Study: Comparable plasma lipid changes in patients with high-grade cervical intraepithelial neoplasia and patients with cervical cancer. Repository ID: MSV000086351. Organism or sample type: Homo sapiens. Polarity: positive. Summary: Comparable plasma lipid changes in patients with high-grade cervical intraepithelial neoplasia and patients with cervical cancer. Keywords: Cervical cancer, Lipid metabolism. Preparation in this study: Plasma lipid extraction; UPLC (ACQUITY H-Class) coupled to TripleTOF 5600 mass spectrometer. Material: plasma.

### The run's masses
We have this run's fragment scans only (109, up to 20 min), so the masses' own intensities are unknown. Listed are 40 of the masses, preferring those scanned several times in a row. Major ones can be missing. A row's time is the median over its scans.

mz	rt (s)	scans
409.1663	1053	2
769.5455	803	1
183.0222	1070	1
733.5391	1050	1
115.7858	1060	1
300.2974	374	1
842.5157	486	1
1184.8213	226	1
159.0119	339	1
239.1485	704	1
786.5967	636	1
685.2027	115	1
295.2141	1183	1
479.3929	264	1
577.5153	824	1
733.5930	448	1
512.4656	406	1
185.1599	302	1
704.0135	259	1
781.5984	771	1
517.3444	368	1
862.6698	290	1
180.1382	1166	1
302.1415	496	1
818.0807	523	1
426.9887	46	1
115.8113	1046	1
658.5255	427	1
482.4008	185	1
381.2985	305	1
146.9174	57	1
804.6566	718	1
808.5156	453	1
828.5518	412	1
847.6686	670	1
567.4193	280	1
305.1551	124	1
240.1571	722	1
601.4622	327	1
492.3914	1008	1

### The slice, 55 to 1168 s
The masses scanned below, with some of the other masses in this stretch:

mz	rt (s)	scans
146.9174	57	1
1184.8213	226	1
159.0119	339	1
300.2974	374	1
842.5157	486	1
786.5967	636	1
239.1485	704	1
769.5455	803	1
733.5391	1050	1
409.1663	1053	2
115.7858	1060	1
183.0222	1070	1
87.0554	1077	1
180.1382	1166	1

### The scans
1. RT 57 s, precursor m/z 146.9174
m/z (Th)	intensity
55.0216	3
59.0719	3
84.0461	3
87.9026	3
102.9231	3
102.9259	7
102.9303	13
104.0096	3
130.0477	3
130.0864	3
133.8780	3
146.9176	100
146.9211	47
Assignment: Reads as inorganic or metal-containing ion.

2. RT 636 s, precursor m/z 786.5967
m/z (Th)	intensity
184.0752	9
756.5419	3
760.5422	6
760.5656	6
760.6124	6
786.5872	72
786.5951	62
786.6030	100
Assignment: Tentative composition C44H85NO8P+.
Peaks: 184.0752 C12H10NO+; 786.5951 C44H85NO8P+ (precursor); 786.6030 C44H85NO8P+ (precursor)

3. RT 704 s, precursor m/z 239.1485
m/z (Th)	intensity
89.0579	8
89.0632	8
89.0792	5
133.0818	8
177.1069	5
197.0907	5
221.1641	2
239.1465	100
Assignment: Tentative composition C10H23O6+.

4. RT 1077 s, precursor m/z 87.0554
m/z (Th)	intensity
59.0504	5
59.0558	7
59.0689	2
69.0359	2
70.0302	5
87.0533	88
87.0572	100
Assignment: Likely formula C3H6N2O ([M+H]+, ion C3H7N2O+).

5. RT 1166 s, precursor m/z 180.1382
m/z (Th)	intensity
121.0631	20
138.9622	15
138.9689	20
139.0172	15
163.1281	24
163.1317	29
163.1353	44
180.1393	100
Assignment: Tentative composition C11H18NO+.

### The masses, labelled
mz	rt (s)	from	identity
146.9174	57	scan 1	probably an inorganic or metal-containing ion
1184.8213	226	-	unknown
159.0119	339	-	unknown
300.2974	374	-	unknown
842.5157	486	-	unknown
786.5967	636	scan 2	tentatively C44H85NO8P+
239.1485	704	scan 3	tentatively C10H23O6+
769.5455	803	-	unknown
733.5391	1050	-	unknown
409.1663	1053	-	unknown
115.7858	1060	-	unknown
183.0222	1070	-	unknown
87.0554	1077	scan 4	probably C3H6N2O [M+H]+
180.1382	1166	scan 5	tentatively C11H18NO+